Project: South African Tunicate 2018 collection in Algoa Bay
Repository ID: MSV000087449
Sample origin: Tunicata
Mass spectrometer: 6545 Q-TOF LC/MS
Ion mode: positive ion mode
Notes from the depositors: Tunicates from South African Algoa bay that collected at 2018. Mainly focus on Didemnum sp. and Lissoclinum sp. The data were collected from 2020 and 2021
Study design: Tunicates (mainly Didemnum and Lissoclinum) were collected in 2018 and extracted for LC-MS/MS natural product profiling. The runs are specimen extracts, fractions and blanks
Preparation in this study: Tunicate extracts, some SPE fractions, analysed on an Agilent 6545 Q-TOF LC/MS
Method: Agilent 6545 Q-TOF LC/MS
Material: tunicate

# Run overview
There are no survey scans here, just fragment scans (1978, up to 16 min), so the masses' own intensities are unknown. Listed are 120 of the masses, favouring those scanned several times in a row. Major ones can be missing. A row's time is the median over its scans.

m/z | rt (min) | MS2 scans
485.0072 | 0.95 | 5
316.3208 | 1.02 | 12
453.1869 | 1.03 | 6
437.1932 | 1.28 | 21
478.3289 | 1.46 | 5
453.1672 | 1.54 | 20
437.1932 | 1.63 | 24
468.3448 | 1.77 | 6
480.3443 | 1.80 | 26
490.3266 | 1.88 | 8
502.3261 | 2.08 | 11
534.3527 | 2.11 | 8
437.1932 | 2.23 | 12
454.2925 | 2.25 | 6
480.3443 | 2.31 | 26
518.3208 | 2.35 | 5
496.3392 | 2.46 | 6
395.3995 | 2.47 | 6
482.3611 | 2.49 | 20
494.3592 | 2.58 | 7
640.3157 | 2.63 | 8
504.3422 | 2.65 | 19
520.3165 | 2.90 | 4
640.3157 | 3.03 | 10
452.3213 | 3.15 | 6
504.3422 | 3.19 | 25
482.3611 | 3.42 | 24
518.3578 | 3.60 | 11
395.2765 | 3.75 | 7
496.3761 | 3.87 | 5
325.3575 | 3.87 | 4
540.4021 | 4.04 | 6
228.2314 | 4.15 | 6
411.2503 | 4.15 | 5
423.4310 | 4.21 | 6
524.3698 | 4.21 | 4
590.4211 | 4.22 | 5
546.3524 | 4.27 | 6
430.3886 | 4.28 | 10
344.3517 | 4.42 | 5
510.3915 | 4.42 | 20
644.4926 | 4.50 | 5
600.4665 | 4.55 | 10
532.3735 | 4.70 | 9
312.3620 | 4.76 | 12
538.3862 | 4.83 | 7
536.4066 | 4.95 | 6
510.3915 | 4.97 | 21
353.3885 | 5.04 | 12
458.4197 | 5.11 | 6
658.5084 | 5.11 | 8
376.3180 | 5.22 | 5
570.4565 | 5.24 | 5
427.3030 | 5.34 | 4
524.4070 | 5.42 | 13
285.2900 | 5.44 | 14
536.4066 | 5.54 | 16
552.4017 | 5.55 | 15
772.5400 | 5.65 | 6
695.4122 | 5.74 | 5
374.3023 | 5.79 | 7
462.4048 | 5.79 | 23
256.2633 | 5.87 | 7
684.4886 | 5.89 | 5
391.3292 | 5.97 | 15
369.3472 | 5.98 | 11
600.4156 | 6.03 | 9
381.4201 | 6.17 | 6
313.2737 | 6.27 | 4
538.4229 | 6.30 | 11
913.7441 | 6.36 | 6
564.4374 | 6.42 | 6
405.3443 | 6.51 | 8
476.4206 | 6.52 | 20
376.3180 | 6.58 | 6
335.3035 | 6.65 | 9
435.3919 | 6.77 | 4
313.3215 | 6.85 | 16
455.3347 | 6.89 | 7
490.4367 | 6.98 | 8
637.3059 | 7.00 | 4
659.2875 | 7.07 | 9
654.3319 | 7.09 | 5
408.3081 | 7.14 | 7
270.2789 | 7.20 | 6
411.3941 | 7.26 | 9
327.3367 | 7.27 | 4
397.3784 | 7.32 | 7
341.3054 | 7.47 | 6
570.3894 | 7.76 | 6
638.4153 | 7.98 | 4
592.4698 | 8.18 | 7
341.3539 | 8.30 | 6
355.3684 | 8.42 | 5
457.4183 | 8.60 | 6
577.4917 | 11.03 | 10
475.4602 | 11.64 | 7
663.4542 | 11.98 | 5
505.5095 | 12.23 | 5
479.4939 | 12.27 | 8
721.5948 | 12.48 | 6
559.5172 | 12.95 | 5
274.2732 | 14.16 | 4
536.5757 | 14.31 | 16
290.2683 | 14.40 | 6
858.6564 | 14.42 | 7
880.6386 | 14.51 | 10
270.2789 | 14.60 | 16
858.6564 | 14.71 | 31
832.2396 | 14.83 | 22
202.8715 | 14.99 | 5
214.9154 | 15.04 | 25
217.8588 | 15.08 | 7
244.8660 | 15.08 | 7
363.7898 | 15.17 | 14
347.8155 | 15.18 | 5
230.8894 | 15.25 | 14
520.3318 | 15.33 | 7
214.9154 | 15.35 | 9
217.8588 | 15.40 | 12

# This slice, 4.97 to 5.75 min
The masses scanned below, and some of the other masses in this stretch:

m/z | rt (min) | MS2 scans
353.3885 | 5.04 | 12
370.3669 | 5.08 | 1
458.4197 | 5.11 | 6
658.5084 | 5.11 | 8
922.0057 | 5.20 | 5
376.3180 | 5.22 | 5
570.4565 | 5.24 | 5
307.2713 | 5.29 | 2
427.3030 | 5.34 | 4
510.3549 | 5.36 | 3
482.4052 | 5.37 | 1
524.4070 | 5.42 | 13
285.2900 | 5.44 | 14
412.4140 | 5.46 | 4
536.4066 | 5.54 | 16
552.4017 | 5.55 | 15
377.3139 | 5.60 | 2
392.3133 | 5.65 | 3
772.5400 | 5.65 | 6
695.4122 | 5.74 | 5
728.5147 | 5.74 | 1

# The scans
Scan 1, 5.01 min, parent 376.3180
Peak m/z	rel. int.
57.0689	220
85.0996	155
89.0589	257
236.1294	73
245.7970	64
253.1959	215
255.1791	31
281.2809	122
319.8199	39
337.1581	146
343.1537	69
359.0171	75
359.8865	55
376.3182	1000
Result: By mass alone: 89.0589 C4H9O2+, 57.0689 C4H9+. Commonly read as 89.0589 (polyethylene glycol unit), though other structures fit.

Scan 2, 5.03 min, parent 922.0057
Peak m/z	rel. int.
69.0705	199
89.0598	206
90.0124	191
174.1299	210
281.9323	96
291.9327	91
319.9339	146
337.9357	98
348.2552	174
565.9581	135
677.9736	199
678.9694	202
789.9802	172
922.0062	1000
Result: By mass alone: 89.0598 C4H9O2+. Commonly read as 89.0598 (polyethylene glycol unit), though other structures fit.

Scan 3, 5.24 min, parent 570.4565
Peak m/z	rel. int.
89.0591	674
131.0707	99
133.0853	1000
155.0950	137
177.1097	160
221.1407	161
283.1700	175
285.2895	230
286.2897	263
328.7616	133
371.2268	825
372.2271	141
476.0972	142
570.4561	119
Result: Ion C29H64NO9+, likely [M+NH4]+ of C29H60O9; structure open. Confidence 0.70.
Chance of each structure for C29H60O9 [M+NH4]+:
CCCCCCCCCCCCCOCCOCCOCCOCCOCCOCCOCCOCCO: 6%
CC(C)CCCCCCCCCCOCCOCCOCCOCCOCCOCCOCCOCCO: 4%
not listed: 90%
Assigned peaks:
89.0591 = C4H9O2+
133.0853 = C6H13O3+
221.1407 = C13H19NO2+•
371.2268 = C16H35O9+
570.4561 = precursor

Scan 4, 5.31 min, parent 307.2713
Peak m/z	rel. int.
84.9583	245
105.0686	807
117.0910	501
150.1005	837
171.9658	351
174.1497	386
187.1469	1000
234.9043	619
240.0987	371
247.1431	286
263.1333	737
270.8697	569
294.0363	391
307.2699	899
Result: Ion formula C17H36N2NaO+; adduct and structure open. Another ion of the same compound would help confirm this. Much of the strong signal is not assigned to this ion.

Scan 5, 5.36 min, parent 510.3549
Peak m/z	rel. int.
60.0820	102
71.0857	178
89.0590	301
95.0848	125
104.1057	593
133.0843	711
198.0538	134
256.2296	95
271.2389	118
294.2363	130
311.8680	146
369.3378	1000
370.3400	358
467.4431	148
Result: Best ion formula, uncertain: C25H53NO7P+.

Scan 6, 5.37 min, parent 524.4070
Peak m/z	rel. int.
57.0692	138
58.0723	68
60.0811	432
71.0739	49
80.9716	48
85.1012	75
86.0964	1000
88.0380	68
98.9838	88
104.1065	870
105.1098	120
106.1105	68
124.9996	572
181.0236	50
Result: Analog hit: LPC O-18:0 | [M+H]+ | delta +14.0157 | +CH2. Likely C27H58NO6P, observed as [M+H]+. The scaffold is a hypothesis.
Assigned peaks:
57.0692 = C4H9+
60.0811 = C3H10N+
85.1012 = C6H13+
86.0964 = C5H12N+
104.1065 = C5H14NO+
124.9996 = C2H6O4P+

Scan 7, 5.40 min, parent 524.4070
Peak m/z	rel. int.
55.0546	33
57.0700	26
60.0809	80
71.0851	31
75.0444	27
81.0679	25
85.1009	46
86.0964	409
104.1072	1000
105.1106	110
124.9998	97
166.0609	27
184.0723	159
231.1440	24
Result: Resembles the [M+H]+ spectrum of LPC O-18:0 (m/z 510.3918); the precursor differs by +CH2. Ion C27H59NO6P+, neutral C27H58NO6P. Suggests one more CH2 (methylated form or homolog).
Assigned peaks:
57.0700 = C4H9+
60.0809 = C3H10N+
71.0851 = C5H11+
75.0444 = C3H7O2+
85.1009 = C6H13+
86.0964 = C5H12N+
104.1072 = C5H14NO+
124.9998 = C2H6O4P+
184.0723 = C5H15NO4P+

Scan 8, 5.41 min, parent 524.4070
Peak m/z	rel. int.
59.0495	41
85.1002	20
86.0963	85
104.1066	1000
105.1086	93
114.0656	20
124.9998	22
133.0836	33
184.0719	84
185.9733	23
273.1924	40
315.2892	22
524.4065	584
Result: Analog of LPC O-18:0; mass difference +14.0157, +CH2. Formula C27H58NO6P, [M+H]+. Most simply one more CH2 (methylated form or homolog), position undetermined. The link is tentative.
Assigned peaks:
85.1002 = C6H13+
86.0963 = C5H12N+
104.1066 = C5H14NO+
124.9998 = C2H6O4P+
184.0719 = C5H15NO4P+
524.4065 = precursor

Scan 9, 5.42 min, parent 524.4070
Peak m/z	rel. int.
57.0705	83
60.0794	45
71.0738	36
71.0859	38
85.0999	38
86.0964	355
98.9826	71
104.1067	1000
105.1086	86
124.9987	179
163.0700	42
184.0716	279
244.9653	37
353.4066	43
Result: Ion C27H59NO6P+, likely [M+H]+ of C27H58NO6P; structure open. Confidence 0.89. Class: Glycerophospholipids.
Assigned peaks:
57.0705 = C4H9+
86.0964 = C5H12N+
104.1067 = C5H14NO+
124.9987 = C2H6O4P+
184.0716 = C5H15NO4P+

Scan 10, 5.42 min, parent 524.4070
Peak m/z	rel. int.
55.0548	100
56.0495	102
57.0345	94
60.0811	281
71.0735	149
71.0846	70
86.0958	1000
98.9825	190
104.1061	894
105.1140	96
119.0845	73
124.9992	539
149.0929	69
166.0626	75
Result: Ion C27H59NO6P+, likely [M+H]+ of C27H58NO6P; structure open. Confidence 0.77. Class: Glycerophospholipids.
Chance of each structure for C27H58NO6P [M+H]+:
Edelfosine, CCCCCCCCCCCCCCCCCCOCC(COP(=O)([O-])OCC[N+](C)(C)C)OC: 27%
not listed: 73%
Assigned peaks:
55.0548 = C4H7+
56.0495 = C3H6N+
60.0811 = C3H10N+
71.0846 = C5H11+
86.0958 = C5H12N+
104.1061 = C5H14NO+
119.0845 = C9H11+
124.9992 = C2H6O4P+
166.0626 = C5H13NO3P+

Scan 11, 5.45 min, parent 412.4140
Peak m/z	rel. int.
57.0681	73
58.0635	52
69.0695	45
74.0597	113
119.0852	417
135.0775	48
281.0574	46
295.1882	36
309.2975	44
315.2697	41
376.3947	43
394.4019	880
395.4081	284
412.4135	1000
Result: Ion C26H54NO2+, likely [M+H]+ of C26H53NO2; structure open. Confidence 0.87.
Assigned peaks:
69.0695 = C5H9+
74.0597 = C3H8NO+
119.0852 = C9H11+
394.4019 = C26H52NO+ (H2O lost)
412.4135 = precursor

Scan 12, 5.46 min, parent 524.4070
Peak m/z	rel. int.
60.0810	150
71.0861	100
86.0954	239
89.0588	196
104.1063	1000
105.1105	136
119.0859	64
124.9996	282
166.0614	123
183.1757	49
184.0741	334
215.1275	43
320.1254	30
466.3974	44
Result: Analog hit: LPC O-18:0 | [M+H]+ | delta +14.0157 | +CH2. Likely C27H58NO6P, observed as [M+H]+. Likely change: one more CH2 (methylated form or homolog). Treat the relationship as a lead only.
Assigned peaks:
60.0810 = C3H10N+
71.0861 = C5H11+
86.0954 = C5H12N+
104.1063 = C5H14NO+
124.9996 = C2H6O4P+

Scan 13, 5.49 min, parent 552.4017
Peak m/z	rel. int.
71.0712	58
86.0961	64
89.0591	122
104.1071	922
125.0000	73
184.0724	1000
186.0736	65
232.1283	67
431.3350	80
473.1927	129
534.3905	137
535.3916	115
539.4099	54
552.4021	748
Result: Fragments are those of a lysophosphatidylcholine. Mass fits LPC 20:0, C28H58NO7P, as [M+H]+.
Assigned peaks:
86.0961 = C5H12N+
104.1071 = C5H14NO+
125.0000 = C2H6O4P+
184.0724 = C5H15NO4P+
534.3905 = C28H57NO6P+ (H2O lost)
552.4021 = precursor

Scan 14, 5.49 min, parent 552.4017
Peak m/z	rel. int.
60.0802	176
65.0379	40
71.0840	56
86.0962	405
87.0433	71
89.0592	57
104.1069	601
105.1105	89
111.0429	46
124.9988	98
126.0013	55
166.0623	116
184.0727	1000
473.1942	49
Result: LPC 20:0, C28H58NO7P, [M+H]+; lysophosphatidylcholine by its class-specific fragments. The spectrum gives chain length, not branching or attachment site.
Assigned peaks:
60.0802 = C3H10N+
86.0962 = C5H12N+
87.0433 = C4H7O2+
104.1069 = C5H14NO+
111.0429 = C6H7O2+
124.9988 = C2H6O4P+
166.0623 = C5H13NO3P+
184.0727 = C5H15NO4P+

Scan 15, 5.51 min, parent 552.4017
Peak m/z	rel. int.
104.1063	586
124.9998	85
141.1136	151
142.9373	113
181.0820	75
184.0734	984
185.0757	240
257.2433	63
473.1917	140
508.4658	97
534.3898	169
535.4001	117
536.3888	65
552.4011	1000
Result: Level 3: LPC 20:0 | C28H58NO7P | [M+H]+.
Assigned peaks:
104.1063 = C5H14NO+
124.9998 = C2H6O4P+
184.0734 = C5H15NO4P+
534.3898 = C28H57NO6P+ (H2O lost)
552.4011 = precursor

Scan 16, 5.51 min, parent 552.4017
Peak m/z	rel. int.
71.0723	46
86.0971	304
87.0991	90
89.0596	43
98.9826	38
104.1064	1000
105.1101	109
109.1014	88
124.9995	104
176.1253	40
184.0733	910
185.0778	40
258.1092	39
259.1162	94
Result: Level 3: LPC 20:0 | C28H58NO7P | [M+H]+.
Assigned peaks:
104.1064 = C5H14NO+
109.1014 = C8H13+
124.9995 = C2H6O4P+
184.0733 = C5H15NO4P+

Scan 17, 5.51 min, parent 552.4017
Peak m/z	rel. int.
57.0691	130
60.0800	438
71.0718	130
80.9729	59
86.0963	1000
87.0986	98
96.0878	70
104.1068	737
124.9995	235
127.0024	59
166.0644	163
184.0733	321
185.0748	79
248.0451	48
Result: [M+H]+ of LPC 20:0, C28H58NO7P (rule-based lipid annotation).
Assigned peaks:
57.0691 = C4H9+
60.0800 = C3H10N+
80.9729 = H2O3P+
86.0963 = C5H12N+
104.1068 = C5H14NO+
124.9995 = C2H6O4P+
166.0644 = C12H8N+
184.0733 = C5H15NO4P+

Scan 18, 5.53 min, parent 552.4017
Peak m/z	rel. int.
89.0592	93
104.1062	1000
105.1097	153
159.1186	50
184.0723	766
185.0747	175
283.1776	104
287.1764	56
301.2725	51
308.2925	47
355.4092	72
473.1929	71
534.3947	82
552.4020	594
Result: [M+H]+ of LPC 20:0, C28H58NO7P (rule-based lipid annotation).
Assigned peaks:
104.1062 = C5H14NO+
184.0723 = C5H15NO4P+
283.1776 = C15H25NO4+•
287.1764 = C15H28O3P+
301.2725 = C18H37O3+
308.2925 = C20H38NO+
552.4020 = precursor

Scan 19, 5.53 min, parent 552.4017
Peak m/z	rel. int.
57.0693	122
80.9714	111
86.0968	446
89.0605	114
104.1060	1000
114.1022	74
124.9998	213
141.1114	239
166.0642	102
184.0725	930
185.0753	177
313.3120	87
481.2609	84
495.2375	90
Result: lysophosphatidylcholine; LPC 20:0; C28H58NO7P; [M+H]+.
Assigned peaks:
57.0693 = C4H9+
86.0968 = C5H12N+
104.1060 = C5H14NO+
124.9998 = C2H6O4P+
166.0642 = C12H8N+
184.0725 = C5H15NO4P+

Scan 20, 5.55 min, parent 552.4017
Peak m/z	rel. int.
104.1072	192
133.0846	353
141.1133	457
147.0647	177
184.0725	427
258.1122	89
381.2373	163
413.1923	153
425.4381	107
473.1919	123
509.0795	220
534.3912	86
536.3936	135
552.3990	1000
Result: Fragments are those of a lysophosphatidylcholine. Mass fits LPC 20:0, C28H58NO7P, as [M+H]+.
Assigned peaks:
104.1072 = C5H14NO+
147.0647 = C6H11O4+
184.0725 = C5H15NO4P+
381.2373 = C18H38O6P+
534.3912 = C28H57NO6P+ (H2O lost)
552.3990 = precursor

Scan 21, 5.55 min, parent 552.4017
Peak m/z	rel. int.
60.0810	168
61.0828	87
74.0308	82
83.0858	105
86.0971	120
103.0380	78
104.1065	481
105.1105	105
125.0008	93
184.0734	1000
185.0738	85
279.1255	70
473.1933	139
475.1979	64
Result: LPC 20:0, C28H58NO7P, [M+H]+; lysophosphatidylcholine by its class-specific fragments.
Assigned peaks:
60.0810 = C3H10N+
83.0858 = C6H11+
103.0380 = C4H7O3+
104.1065 = C5H14NO+
184.0734 = C5H15NO4P+

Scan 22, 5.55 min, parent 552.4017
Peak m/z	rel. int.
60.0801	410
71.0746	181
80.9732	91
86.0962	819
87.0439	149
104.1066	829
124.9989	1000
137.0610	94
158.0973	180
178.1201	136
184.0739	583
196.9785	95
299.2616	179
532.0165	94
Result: LPC 20:0, C28H58NO7P, [M+H]+; lysophosphatidylcholine by its class-specific fragments.
Assigned peaks:
60.0801 = C3H10N+
80.9732 = H2O3P+
86.0962 = C5H12N+
87.0439 = C4H7O2+
104.1066 = C5H14NO+
124.9989 = C2H6O4P+

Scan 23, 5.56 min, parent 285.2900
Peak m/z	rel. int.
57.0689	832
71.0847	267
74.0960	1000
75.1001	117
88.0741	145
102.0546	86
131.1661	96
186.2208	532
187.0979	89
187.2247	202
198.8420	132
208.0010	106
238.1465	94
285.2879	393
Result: Ion formula C17H37N2O+; adduct and structure open. This scan alone may not settle the call. Confidence 0.92.
Assigned peaks:
57.0689 = C4H9+
71.0847 = C5H11+
74.0960 = C4H12N+
186.2208 = C12H28N+ (C5H9NO lost)
285.2879 = precursor

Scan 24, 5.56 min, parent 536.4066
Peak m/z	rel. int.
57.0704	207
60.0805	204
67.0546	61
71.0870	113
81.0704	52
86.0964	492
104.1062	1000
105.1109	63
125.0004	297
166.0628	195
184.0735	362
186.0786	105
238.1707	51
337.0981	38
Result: Ion C28H59NO6P+, likely [M+H]+ of C28H58NO6P; structure open. Confidence 0.88. Class: Glycerophospholipids.
Chance of each structure for C28H58NO6P [M+H]+:
CCCCCCCCCCCCCCCCCCOCC(CP(=O)([O-])OCC[N+](C)(C)C)OC(C)=O: 6%
CCCCCCCCCCCCC=CCCCCCOCC(COP(=O)([O-])OCC[N+](C)(C)C)OC: 5%
not listed: 89%
Assigned peaks:
57.0704 = C4H9+
60.0805 = C3H10N+
67.0546 = C5H7+
81.0704 = C6H9+
86.0964 = C5H12N+
104.1062 = C5H14NO+
166.0628 = C5H13NO3P+

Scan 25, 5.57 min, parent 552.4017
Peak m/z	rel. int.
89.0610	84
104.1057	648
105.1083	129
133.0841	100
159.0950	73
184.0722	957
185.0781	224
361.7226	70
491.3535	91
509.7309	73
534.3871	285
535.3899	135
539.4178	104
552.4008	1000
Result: Fragments are those of a lysophosphatidylcholine. Mass fits LPC 20:0, C28H58NO7P, as [M+H]+. Branching and the place of the chain on the backbone are not determined.
Assigned peaks:
104.1057 = C5H14NO+
184.0722 = C5H15NO4P+
534.3871 = C28H57NO6P+ (H2O lost)
552.4008 = precursor

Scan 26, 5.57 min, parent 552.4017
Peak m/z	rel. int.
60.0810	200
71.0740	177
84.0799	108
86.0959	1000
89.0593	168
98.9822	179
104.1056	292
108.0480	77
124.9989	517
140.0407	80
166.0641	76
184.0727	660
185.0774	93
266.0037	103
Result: lysophosphatidylcholine; LPC 20:0; C28H58NO7P; [M+H]+.
Assigned peaks:
60.0810 = C3H10N+
84.0799 = C5H10N+
86.0959 = C5H12N+
104.1056 = C5H14NO+
124.9989 = C2H6O4P+
166.0641 = C12H8N+
184.0727 = C5H15NO4P+

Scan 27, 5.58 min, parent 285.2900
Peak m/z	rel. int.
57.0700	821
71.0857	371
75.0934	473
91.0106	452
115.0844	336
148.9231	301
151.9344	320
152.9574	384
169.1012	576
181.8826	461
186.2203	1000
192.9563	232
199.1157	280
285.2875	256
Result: Best ion formula, uncertain: C17H37N2O+. Much of the strong signal is not assigned to this ion.

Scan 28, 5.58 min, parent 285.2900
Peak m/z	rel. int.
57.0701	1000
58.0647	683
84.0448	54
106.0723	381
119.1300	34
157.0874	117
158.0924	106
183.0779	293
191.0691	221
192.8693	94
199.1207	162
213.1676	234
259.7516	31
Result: [M+H]+ of C17H36N2O; a weak lead is N-[3-(Dimethylamino)propyl]dodecanamide, CCCCCCCCCCCC(=O)NCCCN(C)C or something close to it. Confidence 0.53.
Chance of each structure for C17H36N2O [M+H]+:
N-[3-(Dimethylamino)propyl]dodecanamide, CCCCCCCCCCCC(=O)NCCCN(C)C: 18%
not listed: 82%
Assigned peaks:
57.0701 = C4H9+
58.0647 = C3H8N+
84.0448 = C4H6NO+

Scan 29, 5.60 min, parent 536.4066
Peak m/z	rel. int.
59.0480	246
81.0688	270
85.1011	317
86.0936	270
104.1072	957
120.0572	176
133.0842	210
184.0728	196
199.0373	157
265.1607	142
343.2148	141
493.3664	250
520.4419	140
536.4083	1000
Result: By mass alone: 104.1072 C5H14NO+, 85.1011 C6H13+, 81.0688 C6H9+. Commonly read as 104.1072 (choline), though other structures fit.

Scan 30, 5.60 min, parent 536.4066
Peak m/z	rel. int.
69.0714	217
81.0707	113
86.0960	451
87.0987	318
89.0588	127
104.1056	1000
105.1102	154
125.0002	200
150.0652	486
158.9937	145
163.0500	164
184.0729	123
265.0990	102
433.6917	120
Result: Probably LPC O-20:1, C28H58NO6P, as [M+H]+. Confidence 0.75.
Assigned peaks:
86.0960 = C5H12N+
104.1056 = C5H14NO+
125.0002 = C2H6O4P+
184.0729 = C5H15NO4P+

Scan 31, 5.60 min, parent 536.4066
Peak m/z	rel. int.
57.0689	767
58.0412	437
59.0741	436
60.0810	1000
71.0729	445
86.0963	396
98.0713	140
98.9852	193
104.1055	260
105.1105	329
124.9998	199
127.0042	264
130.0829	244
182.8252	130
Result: Tentatively the lipid LPC O-20:1 (C28H58NO6P, [M+H]+). Confidence 0.53.
Assigned peaks:
57.0689 = C4H9+
60.0810 = C3H10N+
86.0963 = C5H12N+
104.1055 = C5H14NO+
124.9998 = C2H6O4P+

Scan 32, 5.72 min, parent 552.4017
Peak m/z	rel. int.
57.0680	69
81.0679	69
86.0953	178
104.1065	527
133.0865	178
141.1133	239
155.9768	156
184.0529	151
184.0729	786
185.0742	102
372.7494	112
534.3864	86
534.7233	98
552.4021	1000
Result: LPC 20:0, C28H58NO7P, [M+H]+; lysophosphatidylcholine by its class-specific fragments. Branching and the place of the chain on the backbone are not determined.
Assigned peaks:
86.0953 = C5H12N+
104.1065 = C5H14NO+
184.0729 = C5H15NO4P+
552.4021 = precursor

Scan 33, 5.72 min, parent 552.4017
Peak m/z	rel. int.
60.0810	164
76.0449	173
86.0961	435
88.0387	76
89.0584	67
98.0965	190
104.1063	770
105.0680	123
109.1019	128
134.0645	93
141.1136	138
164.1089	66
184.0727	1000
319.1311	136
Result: [M+H]+ of LPC 20:0, C28H58NO7P (rule-based lipid annotation).
Assigned peaks:
60.0810 = C3H10N+
86.0961 = C5H12N+
88.0387 = C3H6NO2+
98.0965 = C6H12N+
104.1063 = C5H14NO+
184.0727 = C5H15NO4P+

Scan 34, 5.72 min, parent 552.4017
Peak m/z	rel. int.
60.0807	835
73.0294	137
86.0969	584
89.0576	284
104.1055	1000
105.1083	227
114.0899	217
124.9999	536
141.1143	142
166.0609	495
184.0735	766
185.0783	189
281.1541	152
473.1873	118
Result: Fragments are those of a lysophosphatidylcholine. Mass fits LPC 20:0, C28H58NO7P, as [M+H]+.
Assigned peaks:
60.0807 = C3H10N+
86.0969 = C5H12N+
114.0899 = C6H12NO+
124.9999 = C2H6O4P+
166.0609 = C9H10O3+•

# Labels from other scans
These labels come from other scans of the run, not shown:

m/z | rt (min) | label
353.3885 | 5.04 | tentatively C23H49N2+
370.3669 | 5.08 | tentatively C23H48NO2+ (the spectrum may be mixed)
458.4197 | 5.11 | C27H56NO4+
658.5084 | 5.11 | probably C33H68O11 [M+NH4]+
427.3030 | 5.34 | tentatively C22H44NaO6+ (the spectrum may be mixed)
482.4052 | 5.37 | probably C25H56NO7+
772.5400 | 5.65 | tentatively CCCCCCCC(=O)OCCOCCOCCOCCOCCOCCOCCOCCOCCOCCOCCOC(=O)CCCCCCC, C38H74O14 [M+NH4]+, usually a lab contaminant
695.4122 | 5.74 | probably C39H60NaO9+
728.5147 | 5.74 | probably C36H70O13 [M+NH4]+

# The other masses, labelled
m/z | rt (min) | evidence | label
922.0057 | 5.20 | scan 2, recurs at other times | unknown (perhaps background, or a peak's tail)
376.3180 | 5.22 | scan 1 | unknown
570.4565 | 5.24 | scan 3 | probably C29H60O9 [M+NH4]+
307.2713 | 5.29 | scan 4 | probably C17H36N2NaO+ (the spectrum may be mixed)
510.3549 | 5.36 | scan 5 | tentatively C25H53NO7P+
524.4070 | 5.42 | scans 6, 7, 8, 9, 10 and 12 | probably C27H58NO6P [M+H]+
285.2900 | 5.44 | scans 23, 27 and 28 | tentatively N-[3-(Dimethylamino)propyl]dodecanamide or an isomer, C17H36N2O [M+H]+, usually a lab contaminant
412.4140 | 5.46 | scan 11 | probably C26H53NO2 [M+H]+
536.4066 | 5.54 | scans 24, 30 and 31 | likely LPC O-20:1, C28H58NO6P [M+H]+
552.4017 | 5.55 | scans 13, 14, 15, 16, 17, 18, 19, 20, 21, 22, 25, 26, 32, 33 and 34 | LPC 20:0, C28H58NO7P [M+H]+
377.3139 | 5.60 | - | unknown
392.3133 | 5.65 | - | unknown